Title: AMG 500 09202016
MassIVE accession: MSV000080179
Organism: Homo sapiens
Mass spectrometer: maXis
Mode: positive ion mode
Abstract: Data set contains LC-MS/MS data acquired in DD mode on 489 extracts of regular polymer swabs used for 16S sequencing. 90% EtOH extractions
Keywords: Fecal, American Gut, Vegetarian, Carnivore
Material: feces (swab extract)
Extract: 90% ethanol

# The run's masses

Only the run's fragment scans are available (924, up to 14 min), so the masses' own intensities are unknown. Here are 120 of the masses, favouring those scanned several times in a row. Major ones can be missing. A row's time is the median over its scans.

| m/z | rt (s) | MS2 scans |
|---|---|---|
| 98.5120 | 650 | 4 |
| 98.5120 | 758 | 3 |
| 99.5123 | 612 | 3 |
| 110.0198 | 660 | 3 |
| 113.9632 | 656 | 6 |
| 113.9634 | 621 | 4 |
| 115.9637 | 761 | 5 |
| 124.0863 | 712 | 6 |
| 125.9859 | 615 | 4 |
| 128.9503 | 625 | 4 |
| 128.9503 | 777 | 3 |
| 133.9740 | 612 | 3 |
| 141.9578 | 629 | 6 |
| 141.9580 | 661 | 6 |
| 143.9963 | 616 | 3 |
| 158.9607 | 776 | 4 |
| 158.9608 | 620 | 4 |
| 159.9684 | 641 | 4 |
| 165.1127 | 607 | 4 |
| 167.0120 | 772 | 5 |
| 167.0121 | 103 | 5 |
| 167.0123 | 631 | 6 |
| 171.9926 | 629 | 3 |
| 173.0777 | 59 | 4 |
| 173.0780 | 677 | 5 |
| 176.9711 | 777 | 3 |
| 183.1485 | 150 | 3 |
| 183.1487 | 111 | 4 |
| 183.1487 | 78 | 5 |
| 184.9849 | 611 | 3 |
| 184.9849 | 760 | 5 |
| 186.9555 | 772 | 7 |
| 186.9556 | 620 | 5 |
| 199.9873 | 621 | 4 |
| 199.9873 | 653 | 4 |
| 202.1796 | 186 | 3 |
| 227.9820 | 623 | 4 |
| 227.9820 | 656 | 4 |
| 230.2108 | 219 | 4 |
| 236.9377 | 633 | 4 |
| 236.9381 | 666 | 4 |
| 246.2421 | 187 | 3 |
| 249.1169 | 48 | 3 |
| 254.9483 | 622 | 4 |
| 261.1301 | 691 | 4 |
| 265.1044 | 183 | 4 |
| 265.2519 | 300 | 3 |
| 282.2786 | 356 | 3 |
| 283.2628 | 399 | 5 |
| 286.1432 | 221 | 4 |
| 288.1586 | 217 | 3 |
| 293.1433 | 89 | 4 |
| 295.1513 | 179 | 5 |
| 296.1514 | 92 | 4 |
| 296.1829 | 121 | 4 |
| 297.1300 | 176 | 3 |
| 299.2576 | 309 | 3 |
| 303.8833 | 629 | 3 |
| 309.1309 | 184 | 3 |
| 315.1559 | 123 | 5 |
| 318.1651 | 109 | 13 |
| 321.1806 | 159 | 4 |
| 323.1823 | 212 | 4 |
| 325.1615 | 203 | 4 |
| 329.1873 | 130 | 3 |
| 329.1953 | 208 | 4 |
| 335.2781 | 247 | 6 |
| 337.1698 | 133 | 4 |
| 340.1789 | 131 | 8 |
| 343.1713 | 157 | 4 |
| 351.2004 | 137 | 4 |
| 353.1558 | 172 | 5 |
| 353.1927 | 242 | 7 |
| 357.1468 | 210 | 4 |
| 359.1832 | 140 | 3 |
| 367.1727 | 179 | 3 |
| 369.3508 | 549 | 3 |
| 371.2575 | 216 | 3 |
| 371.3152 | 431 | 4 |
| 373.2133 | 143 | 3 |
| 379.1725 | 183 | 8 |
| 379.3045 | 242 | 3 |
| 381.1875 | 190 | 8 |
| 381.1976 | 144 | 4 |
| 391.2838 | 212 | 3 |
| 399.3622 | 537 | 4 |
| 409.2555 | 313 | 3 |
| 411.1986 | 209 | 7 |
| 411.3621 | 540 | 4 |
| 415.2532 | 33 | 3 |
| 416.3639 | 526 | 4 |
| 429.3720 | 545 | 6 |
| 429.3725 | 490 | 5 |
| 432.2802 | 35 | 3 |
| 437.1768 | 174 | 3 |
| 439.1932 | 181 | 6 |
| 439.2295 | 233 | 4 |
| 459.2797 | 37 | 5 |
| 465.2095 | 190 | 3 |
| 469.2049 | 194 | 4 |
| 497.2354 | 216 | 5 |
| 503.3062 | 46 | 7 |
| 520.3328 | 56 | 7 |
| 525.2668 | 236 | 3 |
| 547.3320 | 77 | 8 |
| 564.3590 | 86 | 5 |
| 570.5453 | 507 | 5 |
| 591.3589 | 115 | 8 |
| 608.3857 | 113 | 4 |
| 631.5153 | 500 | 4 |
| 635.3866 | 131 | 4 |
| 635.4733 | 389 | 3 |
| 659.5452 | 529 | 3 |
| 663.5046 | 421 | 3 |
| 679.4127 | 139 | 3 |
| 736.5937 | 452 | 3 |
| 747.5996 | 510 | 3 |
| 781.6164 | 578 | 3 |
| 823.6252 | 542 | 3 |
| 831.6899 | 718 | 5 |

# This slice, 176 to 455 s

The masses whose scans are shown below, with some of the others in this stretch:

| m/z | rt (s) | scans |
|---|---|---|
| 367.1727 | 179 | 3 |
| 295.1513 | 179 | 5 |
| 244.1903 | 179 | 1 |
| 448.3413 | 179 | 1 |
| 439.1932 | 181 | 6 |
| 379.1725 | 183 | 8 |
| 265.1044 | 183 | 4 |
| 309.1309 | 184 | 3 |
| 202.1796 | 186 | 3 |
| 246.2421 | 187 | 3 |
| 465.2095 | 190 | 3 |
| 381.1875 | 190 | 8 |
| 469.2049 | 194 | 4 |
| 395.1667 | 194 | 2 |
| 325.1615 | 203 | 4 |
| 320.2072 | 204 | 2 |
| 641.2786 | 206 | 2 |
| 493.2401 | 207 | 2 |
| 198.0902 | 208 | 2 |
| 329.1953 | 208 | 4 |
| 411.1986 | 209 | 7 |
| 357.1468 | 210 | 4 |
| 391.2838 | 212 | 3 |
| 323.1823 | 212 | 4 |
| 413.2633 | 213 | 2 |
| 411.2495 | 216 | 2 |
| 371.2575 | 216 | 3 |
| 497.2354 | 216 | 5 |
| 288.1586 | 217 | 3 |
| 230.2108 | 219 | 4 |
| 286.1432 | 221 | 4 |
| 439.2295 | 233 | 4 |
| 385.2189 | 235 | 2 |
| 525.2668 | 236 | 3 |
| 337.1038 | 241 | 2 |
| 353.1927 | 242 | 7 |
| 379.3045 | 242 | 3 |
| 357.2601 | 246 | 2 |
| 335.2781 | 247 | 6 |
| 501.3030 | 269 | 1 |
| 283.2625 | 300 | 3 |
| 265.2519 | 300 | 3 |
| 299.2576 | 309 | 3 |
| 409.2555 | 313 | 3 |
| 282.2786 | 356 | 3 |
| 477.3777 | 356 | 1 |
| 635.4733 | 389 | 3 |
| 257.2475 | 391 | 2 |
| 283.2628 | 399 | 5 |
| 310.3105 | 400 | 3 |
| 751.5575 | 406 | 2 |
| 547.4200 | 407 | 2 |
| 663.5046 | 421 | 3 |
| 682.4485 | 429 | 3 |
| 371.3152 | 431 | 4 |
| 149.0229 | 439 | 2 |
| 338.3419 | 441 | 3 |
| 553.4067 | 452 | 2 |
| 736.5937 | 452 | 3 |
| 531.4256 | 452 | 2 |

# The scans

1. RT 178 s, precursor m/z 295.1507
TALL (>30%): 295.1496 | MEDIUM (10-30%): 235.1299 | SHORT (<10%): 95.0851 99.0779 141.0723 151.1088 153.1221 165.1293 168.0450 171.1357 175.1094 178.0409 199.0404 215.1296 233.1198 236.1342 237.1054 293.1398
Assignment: Ion formula probably C14H24NaO5+.

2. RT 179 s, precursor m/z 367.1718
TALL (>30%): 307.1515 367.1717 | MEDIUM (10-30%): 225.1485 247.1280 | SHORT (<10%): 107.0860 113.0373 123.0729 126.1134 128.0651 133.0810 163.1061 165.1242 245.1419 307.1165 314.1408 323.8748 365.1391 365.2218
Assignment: Ion formula probably C17H28NaO7+. This scan alone may not settle the call. (p = 0.81).
Fragment ions: m/z 107.0860 C8H11+; m/z 113.0373 C9H5+; m/z 165.1242 C9H18NaO+; m/z 225.1485 C13H21O3+; m/z 247.1280 C13H20NaO3+; m/z 307.1515 C15H24NaO5+ (loss of C2H4O2); m/z 367.1717 C17H28NaO7+ (precursor)

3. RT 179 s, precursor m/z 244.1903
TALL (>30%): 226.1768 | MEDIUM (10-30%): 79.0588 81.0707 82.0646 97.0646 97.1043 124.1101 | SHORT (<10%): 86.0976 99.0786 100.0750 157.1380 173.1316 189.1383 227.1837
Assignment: The ion is C13H26NO3+. This scan alone may not settle the call.

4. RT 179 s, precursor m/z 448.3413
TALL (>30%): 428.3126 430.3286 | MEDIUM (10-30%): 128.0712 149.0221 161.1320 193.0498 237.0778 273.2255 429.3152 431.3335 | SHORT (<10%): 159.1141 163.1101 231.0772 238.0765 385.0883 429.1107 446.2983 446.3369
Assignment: Ion formula probably C27H46NO4+. (p = 0.89). Likely class: Steroids and steroid derivatives.
Fragment ions: m/z 149.0221 C8H5O3+; m/z 161.1320 C12H17+; m/z 163.1101 C11H15O+; m/z 193.0498 C10H9O4+; m/z 430.3286 C27H44NO3+ (loss of H2O)

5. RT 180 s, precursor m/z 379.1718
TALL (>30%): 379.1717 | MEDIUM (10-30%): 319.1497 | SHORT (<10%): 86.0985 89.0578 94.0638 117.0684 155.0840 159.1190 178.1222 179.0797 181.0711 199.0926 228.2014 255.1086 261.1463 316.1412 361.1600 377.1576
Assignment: Neutral losses: H2O to 361.1600, C2H4O2 to 319.1497. No formula scored well. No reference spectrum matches.

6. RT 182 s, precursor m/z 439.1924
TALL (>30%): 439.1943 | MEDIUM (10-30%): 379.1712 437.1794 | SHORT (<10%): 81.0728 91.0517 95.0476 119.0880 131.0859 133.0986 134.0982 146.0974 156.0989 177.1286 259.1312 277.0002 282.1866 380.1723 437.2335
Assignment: The ion is C20H32NaO9+. This scan alone may not settle the call.

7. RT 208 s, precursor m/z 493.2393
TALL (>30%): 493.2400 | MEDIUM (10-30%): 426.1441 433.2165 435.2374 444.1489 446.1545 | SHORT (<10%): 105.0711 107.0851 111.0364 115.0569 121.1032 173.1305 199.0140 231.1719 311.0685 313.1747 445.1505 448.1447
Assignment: Neutral losses: C2H4O2 to 433.2165, C6H12O6 to 313.1747. Small ions: 107.0851 C8H11+. No formula scored well. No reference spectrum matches.

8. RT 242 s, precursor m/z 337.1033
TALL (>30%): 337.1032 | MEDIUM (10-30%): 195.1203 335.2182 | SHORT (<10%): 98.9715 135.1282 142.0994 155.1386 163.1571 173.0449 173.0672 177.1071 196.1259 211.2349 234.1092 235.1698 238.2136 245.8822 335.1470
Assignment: Ion formula probably C18H18NaO5+. This scan alone may not settle the call.

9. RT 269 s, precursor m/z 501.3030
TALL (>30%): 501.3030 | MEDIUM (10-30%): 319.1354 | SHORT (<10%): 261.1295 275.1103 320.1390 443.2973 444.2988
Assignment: Likely CCCCCCCCCCCC(=O)OCCOCCOCCOCCOCCOCC(=O)O or a close isomer (C24H46O9, [M+Na]+). (p = 0.74). Likely class: Carboxylic acids and derivatives.
Fragment ions: m/z 261.1295 C10H22NaO6+; m/z 501.3030 C24H46NaO9+ (precursor)

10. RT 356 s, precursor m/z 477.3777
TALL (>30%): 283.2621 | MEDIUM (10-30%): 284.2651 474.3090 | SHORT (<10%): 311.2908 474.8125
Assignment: Tentatively CCCCCCCCCCCCCCCC(=O)OCCOCCOCCOCCOCCO or a related isomer (C26H52O7, [M+H]+). (p = 0.65). Likely class: Fatty Acyls.
Fragment ions: m/z 283.2621 C18H35O2+

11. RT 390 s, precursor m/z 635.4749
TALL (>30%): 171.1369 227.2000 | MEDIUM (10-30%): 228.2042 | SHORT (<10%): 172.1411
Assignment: Tentatively CCCCCCCCCCCC(=O)OCCOCCOCCOCCOCCOCCOCCOC(=O)CCCCCCC or a related isomer (C34H66O10, [M+H]+). (p = 0.69).
Fragment ions: m/z 171.1369 C10H19O2+; m/z 227.2000 C14H27O2+

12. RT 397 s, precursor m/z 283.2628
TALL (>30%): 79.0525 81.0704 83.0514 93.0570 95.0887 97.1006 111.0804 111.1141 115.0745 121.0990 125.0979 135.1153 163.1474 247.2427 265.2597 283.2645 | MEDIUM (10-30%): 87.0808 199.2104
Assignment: The ion is C18H35O2+. Much of the strong signal is not assigned to this ion.

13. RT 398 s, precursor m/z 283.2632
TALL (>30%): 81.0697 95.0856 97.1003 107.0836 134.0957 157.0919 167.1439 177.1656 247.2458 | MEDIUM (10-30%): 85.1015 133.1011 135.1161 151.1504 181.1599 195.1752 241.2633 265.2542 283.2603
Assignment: The ion is C18H35O2+. This scan alone may not settle the call.

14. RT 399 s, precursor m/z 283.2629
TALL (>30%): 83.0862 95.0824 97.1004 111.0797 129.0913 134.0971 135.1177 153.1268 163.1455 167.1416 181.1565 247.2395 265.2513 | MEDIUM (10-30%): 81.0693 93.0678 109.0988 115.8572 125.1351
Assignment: The ion is C18H35O2+.

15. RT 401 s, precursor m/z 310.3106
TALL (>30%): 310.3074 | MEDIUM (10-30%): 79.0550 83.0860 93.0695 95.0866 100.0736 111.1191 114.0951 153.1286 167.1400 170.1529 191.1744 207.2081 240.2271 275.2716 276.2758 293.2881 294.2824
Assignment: The ion is C20H40NO+.

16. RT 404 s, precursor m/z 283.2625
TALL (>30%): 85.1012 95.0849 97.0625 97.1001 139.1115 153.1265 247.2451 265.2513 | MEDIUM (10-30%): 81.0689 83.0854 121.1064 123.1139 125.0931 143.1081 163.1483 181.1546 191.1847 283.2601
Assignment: The ion is C18H35O2+.

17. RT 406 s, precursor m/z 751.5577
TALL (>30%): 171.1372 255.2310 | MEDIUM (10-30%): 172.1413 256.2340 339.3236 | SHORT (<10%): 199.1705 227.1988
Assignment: Ion formula probably C40H79O12+. (p = 0.50).
Possible structures for C40H78O12 [M+H]+ (probability): 0.23 CCCCCCCCCCCCCC(=O)OCCOCCOCCOCCOCCOCCOCCOCCOCCOC(=O)CCCCCCC (in silico); 0.77 none of these
Fragment ions: m/z 171.1372 C10H19O2+; m/z 227.1988 C14H27O2+; m/z 255.2310 C16H31O2+; m/z 339.3236 C22H43O2+

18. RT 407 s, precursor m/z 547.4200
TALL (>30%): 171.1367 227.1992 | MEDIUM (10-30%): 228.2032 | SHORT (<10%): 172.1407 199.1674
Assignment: Tentatively CCCCCCCCCCCC(=O)OCCOCCOCCOCCOCCOC(=O)CCCCCCC or a related isomer (C30H58O8, [M+H]+). (p = 0.70). Likely class: Glycerolipids.
Fragment ions: m/z 171.1367 C10H19O2+; m/z 199.1674 C12H23O2+; m/z 227.1992 C14H27O2+

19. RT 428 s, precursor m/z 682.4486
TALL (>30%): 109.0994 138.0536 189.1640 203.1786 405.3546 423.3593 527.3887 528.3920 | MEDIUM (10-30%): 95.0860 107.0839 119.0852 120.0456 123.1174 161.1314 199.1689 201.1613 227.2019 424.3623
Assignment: Tentatively 7-Epizucchini factor A, CC1(COC(=O)c2ccccc2)CCC2(C)CCC3(C)C4=C(CCC3(C)C2C1)C1(C)CCC(OC(=O)c2ccc(N)cc2)C(C)(C)C1CC4O or a related isomer (C44H59NO5, [M+H]+). This scan alone may not settle the call. (p = 0.51).
Possible structures for C44H59NO5 [M+H]+ (probability): 0.35 7-Epizucchini factor A, CC1(COC(=O)c2ccccc2)CCC2(C)CCC3(C)C4=C(CCC3(C)C2C1)C1(C)CCC(OC(=O)c2ccc(N)cc2)C(C)(C)C1CC4O; 0.65 none of these
Fragment ions: m/z 95.0860 C7H11+; m/z 119.0852 C9H11+; m/z 138.0536 C7H8NO2+; m/z 161.1314 C12H17+; m/z 189.1640 C14H21+; m/z 199.1689 C12H23O2+; m/z 203.1786 C15H23+; m/z 405.3546 C23H49O5+; m/z 423.3593 C30H47O+; m/z 527.3887 C37H51O2+

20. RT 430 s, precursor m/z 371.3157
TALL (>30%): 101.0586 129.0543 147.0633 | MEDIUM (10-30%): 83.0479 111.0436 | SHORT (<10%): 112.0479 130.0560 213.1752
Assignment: Likely Di(2-ethylhexyl) adipate, CCCCC(CC)COC(=O)CCCCC(=O)OCC(CC)CCCC (C22H42O4, [M+H]+). (p = 0.71). Likely class: Fatty Acyls.
Possible structures for C22H42O4 [M+H]+ (probability): 0.71 Di(2-ethylhexyl) adipate, CCCCC(CC)COC(=O)CCCCC(=O)OCC(CC)CCCC; 0.05 bis(2,2,4-trimethylpentyl) hexanedioate, CC(C)CC(C)(C)COC(=O)CCCCC(=O)OCC(C)(C)CC(C)C; 0.04 Dioctyl adipate, CCCCCCCCOC(=O)CCCCC(=O)OCCCCCCCC; 0.20 none of these
Fragment ions: m/z 83.0479 C5H7O+; m/z 101.0586 C5H9O2+; m/z 111.0436 C6H7O2+; m/z 129.0543 C6H9O3+

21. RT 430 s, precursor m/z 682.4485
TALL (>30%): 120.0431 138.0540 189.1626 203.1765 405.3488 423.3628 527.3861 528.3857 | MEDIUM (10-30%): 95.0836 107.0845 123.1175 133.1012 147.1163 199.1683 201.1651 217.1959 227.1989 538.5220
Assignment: Tentatively 7-Epizucchini factor A, CC1(COC(=O)c2ccccc2)CCC2(C)CCC3(C)C4=C(CCC3(C)C2C1)C1(C)CCC(OC(=O)c2ccc(N)cc2)C(C)(C)C1CC4O or a related isomer (C44H59NO5, [M+H]+). (p = 0.51).
Possible structures for C44H59NO5 [M+H]+ (probability): 0.44 7-Epizucchini factor A, CC1(COC(=O)c2ccccc2)CCC2(C)CCC3(C)C4=C(CCC3(C)C2C1)C1(C)CCC(OC(=O)c2ccc(N)cc2)C(C)(C)C1CC4O; 0.56 none of these
Fragment ions: m/z 107.0845 C8H11+; m/z 120.0431 C7H6NO+; m/z 133.1012 C10H13+; m/z 138.0540 C7H8NO2+; m/z 147.1163 C11H15+; m/z 189.1626 C14H21+; m/z 199.1683 C12H23O2+; m/z 227.1989 C14H27O2+; m/z 405.3488 C30H45+; m/z 423.3628 C30H47O+; m/z 527.3861 C37H51O2+

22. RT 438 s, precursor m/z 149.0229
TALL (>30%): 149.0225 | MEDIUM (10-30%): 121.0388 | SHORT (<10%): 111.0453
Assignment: Ion formula probably C8H5O3+. This scan alone may not settle the call.

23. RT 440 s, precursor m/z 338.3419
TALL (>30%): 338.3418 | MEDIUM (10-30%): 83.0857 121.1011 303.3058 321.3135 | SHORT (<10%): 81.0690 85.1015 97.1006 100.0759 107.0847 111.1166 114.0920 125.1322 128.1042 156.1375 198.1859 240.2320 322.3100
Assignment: A weak lead: FA 22:1 amide, C22H43NO, [M+H]+. (p = 0.61).
Fragment ions: m/z 81.0690 C6H9+; m/z 83.0857 C6H11+; m/z 85.1015 C6H13+; m/z 97.1006 C7H13+; m/z 100.0759 C5H10NO+; m/z 107.0847 C8H11+; m/z 111.1166 C8H15+; m/z 121.1011 C9H13+; m/z 125.1322 C9H17+; m/z 156.1375 C9H18NO+; m/z 240.2320 C15H30NO+ (loss of C7H14); m/z 321.3135 C22H41O+ (loss of NH3); m/z 322.3100 C21H40NO+ (loss of CH4); m/z 338.3418 C22H44NO+ (precursor)

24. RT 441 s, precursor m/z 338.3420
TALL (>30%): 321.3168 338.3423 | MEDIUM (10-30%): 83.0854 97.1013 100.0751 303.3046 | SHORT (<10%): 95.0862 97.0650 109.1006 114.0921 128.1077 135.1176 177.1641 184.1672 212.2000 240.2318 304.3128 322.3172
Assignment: The ion is C22H44NO+. (p = 1.00). Likely class: Fatty Acyls.
Fragment ions: m/z 83.0854 C6H11+; m/z 95.0862 C7H11+; m/z 97.0650 C6H9O+; m/z 97.1013 C7H13+; m/z 100.0751 C5H10NO+; m/z 109.1006 C8H13+; m/z 177.1641 C13H21+; m/z 212.2000 C13H26NO+; m/z 240.2318 C15H30NO+ (loss of C7H14); m/z 303.3046 C22H39+ (loss of H2O + NH3); m/z 338.3423 C22H44NO+ (precursor)

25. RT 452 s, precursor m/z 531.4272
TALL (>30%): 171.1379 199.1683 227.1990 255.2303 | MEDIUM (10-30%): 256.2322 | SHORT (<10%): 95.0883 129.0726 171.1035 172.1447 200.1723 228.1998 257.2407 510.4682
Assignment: Ion formula probably C30H59O7+. (p = 0.59).
Fragment ions: m/z 171.1379 C10H19O2+; m/z 199.1683 C12H23O2+; m/z 227.1990 C14H27O2+; m/z 255.2303 C16H31O2+

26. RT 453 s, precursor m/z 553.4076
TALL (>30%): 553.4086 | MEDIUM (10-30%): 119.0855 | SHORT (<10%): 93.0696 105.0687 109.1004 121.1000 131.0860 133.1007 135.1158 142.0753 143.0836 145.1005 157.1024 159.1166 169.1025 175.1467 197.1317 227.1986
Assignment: Small ions: 159.1166 C12H15+, 145.1005 C11H13+, 135.1158 C10H15+, 133.1007 C10H13+, 131.0860 C10H11+, 121.1000 C9H13+, 119.0855 C9H11+, 109.1004 C8H13+, 105.0687 C8H9+, 93.0696 C7H9+. No formula scored well. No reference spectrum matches.

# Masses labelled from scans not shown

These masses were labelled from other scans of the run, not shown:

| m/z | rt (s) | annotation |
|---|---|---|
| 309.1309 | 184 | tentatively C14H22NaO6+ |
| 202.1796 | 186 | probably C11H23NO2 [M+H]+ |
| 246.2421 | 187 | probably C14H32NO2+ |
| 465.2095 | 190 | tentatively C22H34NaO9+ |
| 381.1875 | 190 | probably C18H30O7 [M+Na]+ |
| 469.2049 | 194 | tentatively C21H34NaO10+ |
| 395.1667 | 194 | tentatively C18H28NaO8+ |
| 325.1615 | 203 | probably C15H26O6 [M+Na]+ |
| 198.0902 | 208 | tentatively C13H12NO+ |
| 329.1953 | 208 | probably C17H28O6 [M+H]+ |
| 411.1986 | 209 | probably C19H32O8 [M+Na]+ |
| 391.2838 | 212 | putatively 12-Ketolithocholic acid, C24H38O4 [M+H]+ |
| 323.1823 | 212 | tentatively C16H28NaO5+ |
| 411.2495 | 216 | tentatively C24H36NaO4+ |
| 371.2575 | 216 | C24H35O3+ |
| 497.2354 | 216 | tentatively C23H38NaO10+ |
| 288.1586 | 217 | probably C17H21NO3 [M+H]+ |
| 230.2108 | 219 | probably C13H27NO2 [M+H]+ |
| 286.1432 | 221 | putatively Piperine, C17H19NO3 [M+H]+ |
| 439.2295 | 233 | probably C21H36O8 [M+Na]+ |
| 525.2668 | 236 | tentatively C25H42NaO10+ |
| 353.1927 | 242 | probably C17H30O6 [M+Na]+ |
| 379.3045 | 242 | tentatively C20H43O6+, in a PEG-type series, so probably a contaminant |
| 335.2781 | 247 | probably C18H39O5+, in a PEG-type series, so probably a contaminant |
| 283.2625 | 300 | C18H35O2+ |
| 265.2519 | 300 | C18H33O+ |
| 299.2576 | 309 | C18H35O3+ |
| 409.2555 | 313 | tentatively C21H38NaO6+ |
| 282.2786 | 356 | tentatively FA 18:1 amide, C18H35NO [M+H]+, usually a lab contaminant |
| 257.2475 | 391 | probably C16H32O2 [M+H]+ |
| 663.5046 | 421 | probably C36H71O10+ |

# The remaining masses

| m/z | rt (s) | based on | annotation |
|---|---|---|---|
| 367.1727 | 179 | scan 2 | tentatively C17H28NaO7+ |
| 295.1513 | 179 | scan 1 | tentatively C14H24NaO5+ |
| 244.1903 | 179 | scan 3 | probably C13H26NO3+ |
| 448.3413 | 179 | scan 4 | tentatively C27H46NO4+ |
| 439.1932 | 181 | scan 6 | probably C20H32NaO9+ |
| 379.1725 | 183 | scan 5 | not assigned |
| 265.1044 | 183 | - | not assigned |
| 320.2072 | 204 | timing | probably [M+NH4]+ of the molecule that gives 325.1615 (C15H26O6) |
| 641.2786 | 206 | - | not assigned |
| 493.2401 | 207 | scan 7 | not assigned |
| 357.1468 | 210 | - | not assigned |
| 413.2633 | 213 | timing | probably [M+Na]+ of the molecule that gives 391.2838 (putatively 12-Ketolithocholic acid) |
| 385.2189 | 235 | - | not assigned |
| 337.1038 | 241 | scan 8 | tentatively C18H18NaO5+ |
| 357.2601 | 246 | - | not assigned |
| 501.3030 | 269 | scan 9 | likely CCCCCCCCCCCC(=O)OCCOCCOCCOCCOCCOCC(=O)O or an isomer, C24H46O9 [M+Na]+, usually a lab contaminant |
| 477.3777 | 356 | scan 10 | tentatively CCCCCCCCCCCCCCCC(=O)OCCOCCOCCOCCOCCO or an isomer, C26H52O7 [M+H]+, usually a lab contaminant |
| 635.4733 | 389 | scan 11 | tentatively CCCCCCCCCCCC(=O)OCCOCCOCCOCCOCCOCCOCCOC(=O)CCCCCCC or an isomer, C34H66O10 [M+H]+, usually a lab contaminant |
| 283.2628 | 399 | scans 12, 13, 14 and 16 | probably C18H35O2+ (the spectrum may be mixed) |
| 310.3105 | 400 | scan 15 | probably C20H40NO+ |
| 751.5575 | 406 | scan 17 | tentatively C40H79O12+ |
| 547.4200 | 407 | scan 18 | tentatively CCCCCCCCCCCC(=O)OCCOCCOCCOCCOCCOC(=O)CCCCCCC or an isomer, C30H58O8 [M+H]+, usually a lab contaminant |
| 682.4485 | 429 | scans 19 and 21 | tentatively 7-Epizucchini factor A or an isomer, C44H59NO5 [M+H]+ |
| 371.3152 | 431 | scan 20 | likely Di(2-ethylhexyl) adipate, C22H42O4 [M+H]+, usually a lab contaminant |
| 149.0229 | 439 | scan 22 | tentatively C8H5O3+ |
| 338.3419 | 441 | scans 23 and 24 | tentatively FA 22:1 amide, C22H43NO [M+H]+, usually a lab contaminant |
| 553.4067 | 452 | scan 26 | not assigned |
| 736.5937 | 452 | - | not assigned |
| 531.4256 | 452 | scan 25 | tentatively C30H59O7+ |

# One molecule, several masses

- At 203 s, 2 masses probably come from one molecule, C15H26O6: 325.1615 [M+Na]+ and 320.2072 [M+NH4]+.
- At 212 s, 2 masses probably come from one molecule, putatively 12-Ketolithocholic acid (C24H38O4): 391.2838 [M+H]+ and 413.2633 [M+Na]+.